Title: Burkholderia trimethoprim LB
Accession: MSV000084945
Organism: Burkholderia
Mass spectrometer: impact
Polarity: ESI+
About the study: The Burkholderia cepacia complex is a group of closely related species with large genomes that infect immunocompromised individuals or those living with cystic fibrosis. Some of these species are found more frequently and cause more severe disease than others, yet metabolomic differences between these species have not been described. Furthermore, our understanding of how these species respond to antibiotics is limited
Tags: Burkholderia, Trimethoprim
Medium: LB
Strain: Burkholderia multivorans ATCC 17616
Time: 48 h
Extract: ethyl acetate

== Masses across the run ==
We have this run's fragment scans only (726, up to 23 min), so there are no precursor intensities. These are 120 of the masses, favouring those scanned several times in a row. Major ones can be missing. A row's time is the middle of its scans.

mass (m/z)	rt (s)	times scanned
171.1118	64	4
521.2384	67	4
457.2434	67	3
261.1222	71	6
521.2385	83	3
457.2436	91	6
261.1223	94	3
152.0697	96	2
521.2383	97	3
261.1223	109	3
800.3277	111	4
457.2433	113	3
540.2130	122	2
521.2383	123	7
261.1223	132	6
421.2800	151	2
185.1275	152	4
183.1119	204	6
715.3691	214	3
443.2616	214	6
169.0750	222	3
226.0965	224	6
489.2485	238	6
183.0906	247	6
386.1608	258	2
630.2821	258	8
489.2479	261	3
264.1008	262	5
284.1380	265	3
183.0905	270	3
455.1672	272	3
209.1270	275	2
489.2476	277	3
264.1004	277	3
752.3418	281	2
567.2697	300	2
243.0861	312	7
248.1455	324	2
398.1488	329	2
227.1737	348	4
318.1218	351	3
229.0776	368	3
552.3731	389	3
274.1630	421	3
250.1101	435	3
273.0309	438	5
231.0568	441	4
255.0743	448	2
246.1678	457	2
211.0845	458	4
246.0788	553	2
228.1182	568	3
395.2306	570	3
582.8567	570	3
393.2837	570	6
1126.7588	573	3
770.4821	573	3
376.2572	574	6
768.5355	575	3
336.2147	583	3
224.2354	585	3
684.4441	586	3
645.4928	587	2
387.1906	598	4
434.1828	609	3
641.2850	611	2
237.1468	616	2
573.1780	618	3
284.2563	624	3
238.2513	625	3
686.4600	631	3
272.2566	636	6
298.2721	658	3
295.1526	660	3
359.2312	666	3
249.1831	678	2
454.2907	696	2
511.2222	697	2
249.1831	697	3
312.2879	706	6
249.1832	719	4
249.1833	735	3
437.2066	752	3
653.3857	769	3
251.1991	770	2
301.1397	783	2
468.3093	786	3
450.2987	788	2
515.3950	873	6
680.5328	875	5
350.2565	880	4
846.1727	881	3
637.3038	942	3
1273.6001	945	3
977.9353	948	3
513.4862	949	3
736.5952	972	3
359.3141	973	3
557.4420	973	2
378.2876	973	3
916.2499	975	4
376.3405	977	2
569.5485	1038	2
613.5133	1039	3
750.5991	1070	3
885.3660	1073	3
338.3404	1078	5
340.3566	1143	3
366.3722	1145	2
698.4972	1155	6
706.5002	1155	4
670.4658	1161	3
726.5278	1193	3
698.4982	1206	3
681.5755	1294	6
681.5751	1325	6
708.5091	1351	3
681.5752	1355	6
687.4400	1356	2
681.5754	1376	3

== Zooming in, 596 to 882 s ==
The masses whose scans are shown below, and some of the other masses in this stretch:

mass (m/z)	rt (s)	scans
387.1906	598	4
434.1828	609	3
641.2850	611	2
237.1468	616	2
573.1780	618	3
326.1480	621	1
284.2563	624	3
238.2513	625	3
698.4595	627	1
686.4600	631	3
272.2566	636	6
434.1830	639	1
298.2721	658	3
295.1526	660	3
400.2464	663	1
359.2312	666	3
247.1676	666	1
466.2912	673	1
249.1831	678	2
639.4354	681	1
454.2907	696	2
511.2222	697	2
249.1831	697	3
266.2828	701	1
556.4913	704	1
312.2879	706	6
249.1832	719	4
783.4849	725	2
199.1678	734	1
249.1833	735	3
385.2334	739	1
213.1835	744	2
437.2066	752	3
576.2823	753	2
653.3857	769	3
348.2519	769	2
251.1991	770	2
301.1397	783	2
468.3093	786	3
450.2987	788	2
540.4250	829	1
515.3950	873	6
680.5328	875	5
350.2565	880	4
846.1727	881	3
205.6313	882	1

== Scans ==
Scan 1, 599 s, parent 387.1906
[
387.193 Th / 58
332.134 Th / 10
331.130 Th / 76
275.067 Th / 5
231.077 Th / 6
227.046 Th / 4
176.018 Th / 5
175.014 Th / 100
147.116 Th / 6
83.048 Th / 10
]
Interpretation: Tentative composition C19H32O6P+.
Peak assignments: 387.193 = C19H32O6P+ precursor | 331.130 = C15H24O6P+ (C4H8 lost) | 275.067 = C11H16O6P+ | 231.077 = C10H16O4P+ | 227.046 = C10H12O4P+ | 175.014 = C6H8O4P+ | 147.116 = C11H15+ | 83.048 = C5H7O+
Chance of each structure for C19H31O6P [M+H]+: CC(C)(C)c1ccc(OP2(=O)OCC(CO)(CO)CO2)c(C(C)(C)C)c1 (in silico) 0.18 | none of these 0.82

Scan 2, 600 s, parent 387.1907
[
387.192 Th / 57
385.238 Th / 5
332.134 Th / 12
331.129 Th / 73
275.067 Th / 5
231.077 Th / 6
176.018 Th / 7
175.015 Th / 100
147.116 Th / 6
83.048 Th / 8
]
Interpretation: Tentative composition C19H32O6P+.
Peak assignments: 387.192 = C19H32O6P+ precursor | 331.129 = C15H24O6P+ (C4H8 lost) | 275.067 = C11H16O6P+ | 231.077 = C10H16O4P+ | 175.015 = C6H8O4P+ | 147.116 = C11H15+ | 83.048 = C5H7O+
Chance of each structure for C19H31O6P [M+H]+: CC(C)(C)c1ccc(OP2(=O)OCC(CO)(CO)CO2)c(C(C)(C)C)c1 (in silico) 0.18 | none of these 0.82

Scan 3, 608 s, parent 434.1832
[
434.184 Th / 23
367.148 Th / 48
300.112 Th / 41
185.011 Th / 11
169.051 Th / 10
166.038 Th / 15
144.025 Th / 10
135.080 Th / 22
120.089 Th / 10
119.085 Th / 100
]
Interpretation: Low-mass fragments fit 119.085 C9H11+. No confident formula. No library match.

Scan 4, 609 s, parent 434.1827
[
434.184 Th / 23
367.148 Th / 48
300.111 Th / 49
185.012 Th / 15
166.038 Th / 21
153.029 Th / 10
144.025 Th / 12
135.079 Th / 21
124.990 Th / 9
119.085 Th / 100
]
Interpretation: Low-mass fragments fit 119.085 C9H11+. No confident formula. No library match.

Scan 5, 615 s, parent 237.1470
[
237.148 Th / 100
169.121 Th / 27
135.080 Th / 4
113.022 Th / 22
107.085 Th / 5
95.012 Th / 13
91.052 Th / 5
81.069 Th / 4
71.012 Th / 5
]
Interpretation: C14H21O3+; most likely C14H20O3 as [M+H]+. No structure assigned.
Peak assignments: 237.148 = C14H21O3+ precursor | 169.121 = C10H17O2+ (C4H4O lost) | 135.080 = C9H11O+ | 113.022 = C5H5O3+ | 107.085 = C8H11+ | 95.012 = C5H3O2+ | 81.069 = C6H9+ | 71.012 = C3H3O2+
Chance of each structure for C14H20O3 [M+H]+: 1-(furan-2-yl)decane-1,3-dione, CCCCCCCC(=O)CC(=O)c1ccco1 0.18 | 1-(furan-3-yl)decane-1,3-dione, CCCCCCCC(=O)CC(=O)c1ccoc1 0.05 | none of these 0.77

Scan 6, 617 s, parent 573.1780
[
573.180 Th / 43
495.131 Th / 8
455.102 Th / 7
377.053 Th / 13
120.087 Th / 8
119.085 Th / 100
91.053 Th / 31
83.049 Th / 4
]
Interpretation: Low-mass fragments fit 119.085 C9H11+, 91.053 C7H7+. No confident formula. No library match.

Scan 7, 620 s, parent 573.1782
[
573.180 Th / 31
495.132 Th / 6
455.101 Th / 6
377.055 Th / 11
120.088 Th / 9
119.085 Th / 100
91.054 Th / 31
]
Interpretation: Low-mass fragments fit 119.085 C9H11+, 91.054 C7H7+. No confident formula. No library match.

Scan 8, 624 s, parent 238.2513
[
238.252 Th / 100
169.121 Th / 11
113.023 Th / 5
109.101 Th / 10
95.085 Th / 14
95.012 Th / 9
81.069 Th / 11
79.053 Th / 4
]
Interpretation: Ion formula C16H32N+; adduct and structure open. A better scan would help confirm this.
Peak assignments: 238.252 = C16H32N+ precursor | 109.101 = C8H13+ | 95.085 = C7H11+ | 81.069 = C6H9+

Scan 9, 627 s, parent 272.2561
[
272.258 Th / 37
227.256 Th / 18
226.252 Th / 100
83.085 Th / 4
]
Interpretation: Tentatively 2-aminohexadecanoic acid, CCCCCCCCCCCCCCC(N)C(=O)O or a related isomer (C16H33NO2, [M+H]+). Class: Carboxylic acids and derivatives.
Peak assignments: 272.258 = C16H34NO2+ precursor | 226.252 = C15H32N+ (CH2O2 lost) | 83.085 = C6H11+

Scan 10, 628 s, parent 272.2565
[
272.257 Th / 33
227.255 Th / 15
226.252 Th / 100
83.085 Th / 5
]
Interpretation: Tentatively 2-aminohexadecanoic acid, CCCCCCCCCCCCCCC(N)C(=O)O or a related isomer (C16H33NO2, [M+H]+). Class: Carboxylic acids and derivatives.
Peak assignments: 272.257 = C16H34NO2+ precursor | 226.252 = C15H32N+ (CH2O2 lost) | 83.085 = C6H11+

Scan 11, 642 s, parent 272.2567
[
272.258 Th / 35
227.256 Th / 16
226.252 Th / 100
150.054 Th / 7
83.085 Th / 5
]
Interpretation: Tentatively 2-aminohexadecanoic acid, CCCCCCCCCCCCCCC(N)C(=O)O or a related isomer (C16H33NO2, [M+H]+). Class: Carboxylic acids and derivatives.
Peak assignments: 272.258 = C16H34NO2+ precursor | 226.252 = C15H32N+ (CH2O2 lost) | 83.085 = C6H11+

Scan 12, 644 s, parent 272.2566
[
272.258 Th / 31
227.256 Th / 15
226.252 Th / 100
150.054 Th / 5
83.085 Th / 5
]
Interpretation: Tentatively 2-aminohexadecanoic acid, CCCCCCCCCCCCCCC(N)C(=O)O or a related isomer (C16H33NO2, [M+H]+).
Peak assignments: 272.258 = C16H34NO2+ precursor | 226.252 = C15H32N+ (CH2O2 lost) | 83.085 = C6H11+

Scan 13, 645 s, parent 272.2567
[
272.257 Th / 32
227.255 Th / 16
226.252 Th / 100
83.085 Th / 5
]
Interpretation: Tentatively 2-aminohexadecanoic acid, CCCCCCCCCCCCCCC(N)C(=O)O or a related isomer (C16H33NO2, [M+H]+).
Peak assignments: 272.257 = C16H34NO2+ precursor | 226.252 = C15H32N+ (CH2O2 lost) | 83.085 = C6H11+

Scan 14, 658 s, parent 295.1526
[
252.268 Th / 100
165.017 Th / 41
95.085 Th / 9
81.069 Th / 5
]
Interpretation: C16H23O5+; most likely C16H22O5 as [M+H]+. No structure assigned. Much of the strong signal is not assigned to this ion.

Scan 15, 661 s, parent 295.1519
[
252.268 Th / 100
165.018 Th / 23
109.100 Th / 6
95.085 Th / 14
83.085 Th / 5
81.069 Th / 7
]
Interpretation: C16H23O5+; most likely C16H22O5 as [M+H]+. No structure assigned. Much of the strong signal is not assigned to this ion.

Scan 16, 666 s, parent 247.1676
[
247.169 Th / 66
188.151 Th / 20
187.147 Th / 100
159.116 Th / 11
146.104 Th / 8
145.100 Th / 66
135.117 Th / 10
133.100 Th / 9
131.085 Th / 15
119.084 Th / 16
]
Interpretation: Ion formula C16H23O2+; adduct and structure open.
Peak assignments: 247.169 = C16H23O2+ precursor | 187.147 = C14H19+ (C2H4O2 lost) | 159.116 = C12H15+ (C4H8O2 lost) | 145.100 = C11H13+ | 135.117 = C10H15+ | 133.100 = C10H13+ | 131.085 = C10H11+ | 119.084 = C9H11+

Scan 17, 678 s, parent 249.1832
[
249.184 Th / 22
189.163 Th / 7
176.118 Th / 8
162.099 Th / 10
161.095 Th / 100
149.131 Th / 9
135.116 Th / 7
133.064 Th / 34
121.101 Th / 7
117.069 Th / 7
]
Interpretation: C16H25O2+; most likely C16H24O2 as [M+H]+. No structure assigned. Class: Organooxygen compounds.
Peak assignments: 249.184 = C16H25O2+ precursor | 189.163 = C14H21+ (C2H4O2 lost) | 161.095 = C11H13O+ (C5H12O lost) | 149.131 = C11H17+ | 135.116 = C10H15+ | 133.064 = C9H9O+ | 121.101 = C9H13+ | 117.069 = C9H9+

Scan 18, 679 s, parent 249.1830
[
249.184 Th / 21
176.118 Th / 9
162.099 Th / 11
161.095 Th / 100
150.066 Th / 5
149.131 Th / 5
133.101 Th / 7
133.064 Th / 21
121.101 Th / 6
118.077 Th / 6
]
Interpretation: C16H25O2+; most likely C16H24O2 as [M+H]+. No structure assigned.
Peak assignments: 249.184 = C16H25O2+ precursor | 161.095 = C11H13O+ (C5H12O lost) | 149.131 = C11H17+ | 133.101 = C10H13+ | 133.064 = C9H9O+ | 121.101 = C9H13+

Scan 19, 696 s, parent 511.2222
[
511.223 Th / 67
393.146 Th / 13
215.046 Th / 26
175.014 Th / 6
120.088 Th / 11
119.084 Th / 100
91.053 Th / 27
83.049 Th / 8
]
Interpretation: Tentative composition C29H36O6P+.
Peak assignments: 511.223 = C29H36O6P+ precursor | 215.046 = C9H12O4P+ | 175.014 = C6H8O4P+ | 119.084 = C9H11+ | 91.053 = C7H7+ | 83.049 = C5H7O+
Chance of each structure for C29H35O6P [M+H]+: CC(C)(c1ccccc1)c1ccc(OP2(=O)OCC(CO)(CO)CO2)c(C(C)(C)c2ccccc2)c1 (in silico) 0.10 | none of these 0.90

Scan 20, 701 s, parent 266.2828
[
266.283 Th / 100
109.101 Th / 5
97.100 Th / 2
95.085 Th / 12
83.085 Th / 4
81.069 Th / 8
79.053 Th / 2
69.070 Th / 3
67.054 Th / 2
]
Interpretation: Ion formula C18H36N+; adduct and structure open.
Peak assignments: 266.283 = C18H36N+ precursor | 109.101 = C8H13+ | 97.100 = C7H13+ | 95.085 = C7H11+ | 83.085 = C6H11+ | 81.069 = C6H9+ | 79.053 = C6H7+ | 69.070 = C5H9+ | 67.054 = C5H7+

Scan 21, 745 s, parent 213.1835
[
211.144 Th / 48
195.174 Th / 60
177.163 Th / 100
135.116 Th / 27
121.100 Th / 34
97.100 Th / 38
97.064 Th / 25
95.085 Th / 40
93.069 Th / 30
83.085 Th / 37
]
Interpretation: Losses from the precursor: H2O to 195.174, 2 H2O to 177.163. Low-mass fragments fit 97.100 C7H13+, 95.085 C7H11+, 83.085 C6H11+. No confident formula. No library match.

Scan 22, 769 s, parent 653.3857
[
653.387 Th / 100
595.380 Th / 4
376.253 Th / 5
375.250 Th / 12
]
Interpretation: Tentative composition C32H59O13+. The selected precursor is its M+2 isotope peak.

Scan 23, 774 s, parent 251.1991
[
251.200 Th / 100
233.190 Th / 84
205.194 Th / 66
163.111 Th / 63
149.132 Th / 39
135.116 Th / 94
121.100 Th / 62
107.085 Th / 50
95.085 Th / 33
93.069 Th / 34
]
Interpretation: C16H27O2+; most likely C16H26O2 as [M+H]+. No structure assigned.
Peak assignments: 251.200 = C16H27O2+ precursor | 233.190 = C16H25O+ (H2O lost) | 205.194 = C15H25+ (CH2O2 lost) | 163.111 = C11H15O+ (C5H12O lost) | 149.132 = C11H17+ | 135.116 = C10H15+ | 121.100 = C9H13+ | 107.085 = C8H11+ | 95.085 = C7H11+ | 93.069 = C7H9+
Chance of each structure for C16H26O2 [M+H]+: 3,7,10,11-tetramethyldodeca-2,4,10-trienoic acid, CC(C=CCC(C)CCC(C)=C(C)C)=CC(=O)O 0.09 | 3,7,11-trimethyltrideca-2,4,10-trienoic acid, CCC(C)=CCCC(C)CC=CC(C)=CC(=O)O 0.07 | Sclareolide, CC1(C)CCCC2(C)C1CCC1(C)OC(=O)CC12 0.04 | none of these 0.80

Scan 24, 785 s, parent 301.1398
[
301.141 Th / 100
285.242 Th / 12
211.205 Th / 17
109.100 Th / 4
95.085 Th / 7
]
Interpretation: Tentative composition C16H22NaO4+. A better scan would help confirm this.

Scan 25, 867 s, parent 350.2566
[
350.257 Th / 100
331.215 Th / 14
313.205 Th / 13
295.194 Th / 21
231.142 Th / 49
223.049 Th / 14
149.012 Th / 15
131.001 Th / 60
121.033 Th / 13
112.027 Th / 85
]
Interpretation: No confident formula. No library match.

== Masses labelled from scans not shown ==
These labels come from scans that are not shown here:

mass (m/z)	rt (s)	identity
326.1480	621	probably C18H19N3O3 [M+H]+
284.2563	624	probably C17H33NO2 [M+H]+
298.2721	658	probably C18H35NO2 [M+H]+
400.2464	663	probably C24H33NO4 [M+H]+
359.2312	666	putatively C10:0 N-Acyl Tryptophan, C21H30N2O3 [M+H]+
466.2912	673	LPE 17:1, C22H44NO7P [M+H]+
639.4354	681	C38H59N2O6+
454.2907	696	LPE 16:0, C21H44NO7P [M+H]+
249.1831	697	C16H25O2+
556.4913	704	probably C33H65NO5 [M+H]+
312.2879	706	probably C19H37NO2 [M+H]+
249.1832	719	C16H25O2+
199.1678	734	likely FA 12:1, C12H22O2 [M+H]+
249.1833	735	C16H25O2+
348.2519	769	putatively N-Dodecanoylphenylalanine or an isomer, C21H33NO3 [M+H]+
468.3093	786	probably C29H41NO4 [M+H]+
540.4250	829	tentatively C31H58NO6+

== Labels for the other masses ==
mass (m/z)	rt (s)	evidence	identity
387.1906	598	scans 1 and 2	tentatively C19H32O6P+
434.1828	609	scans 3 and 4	unknown
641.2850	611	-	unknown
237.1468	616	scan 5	probably C14H20O3 [M+H]+
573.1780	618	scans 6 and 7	unknown
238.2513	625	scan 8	probably C16H32N+
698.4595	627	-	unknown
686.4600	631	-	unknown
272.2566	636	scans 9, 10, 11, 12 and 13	tentatively 2-aminohexadecanoic acid or an isomer, C16H33NO2 [M+H]+
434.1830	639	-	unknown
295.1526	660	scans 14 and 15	probably C16H22O5 [M+H]+ (the spectrum may be mixed)
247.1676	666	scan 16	C16H23O2+
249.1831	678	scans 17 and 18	probably C16H24O2 [M+H]+
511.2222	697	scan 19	tentatively C29H36O6P+
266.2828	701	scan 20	C18H36N+
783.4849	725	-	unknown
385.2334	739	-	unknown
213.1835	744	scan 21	unknown
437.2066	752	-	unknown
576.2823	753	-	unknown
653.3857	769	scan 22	perhaps an isotope peak of C32H59O13+
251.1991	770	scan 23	probably C16H26O2 [M+H]+
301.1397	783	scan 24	tentatively C16H22NaO4+
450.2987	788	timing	probably [M+H-H2O]+ of the molecule that gives 468.3093 (C29H41NO4)
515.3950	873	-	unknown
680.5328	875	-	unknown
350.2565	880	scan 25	unknown
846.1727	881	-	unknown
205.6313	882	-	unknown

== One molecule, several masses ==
- At 786 s, 2 masses probably come from one molecule, C29H41NO4: 468.3093 [M+H]+ and 450.2987 [M+H-H2O]+.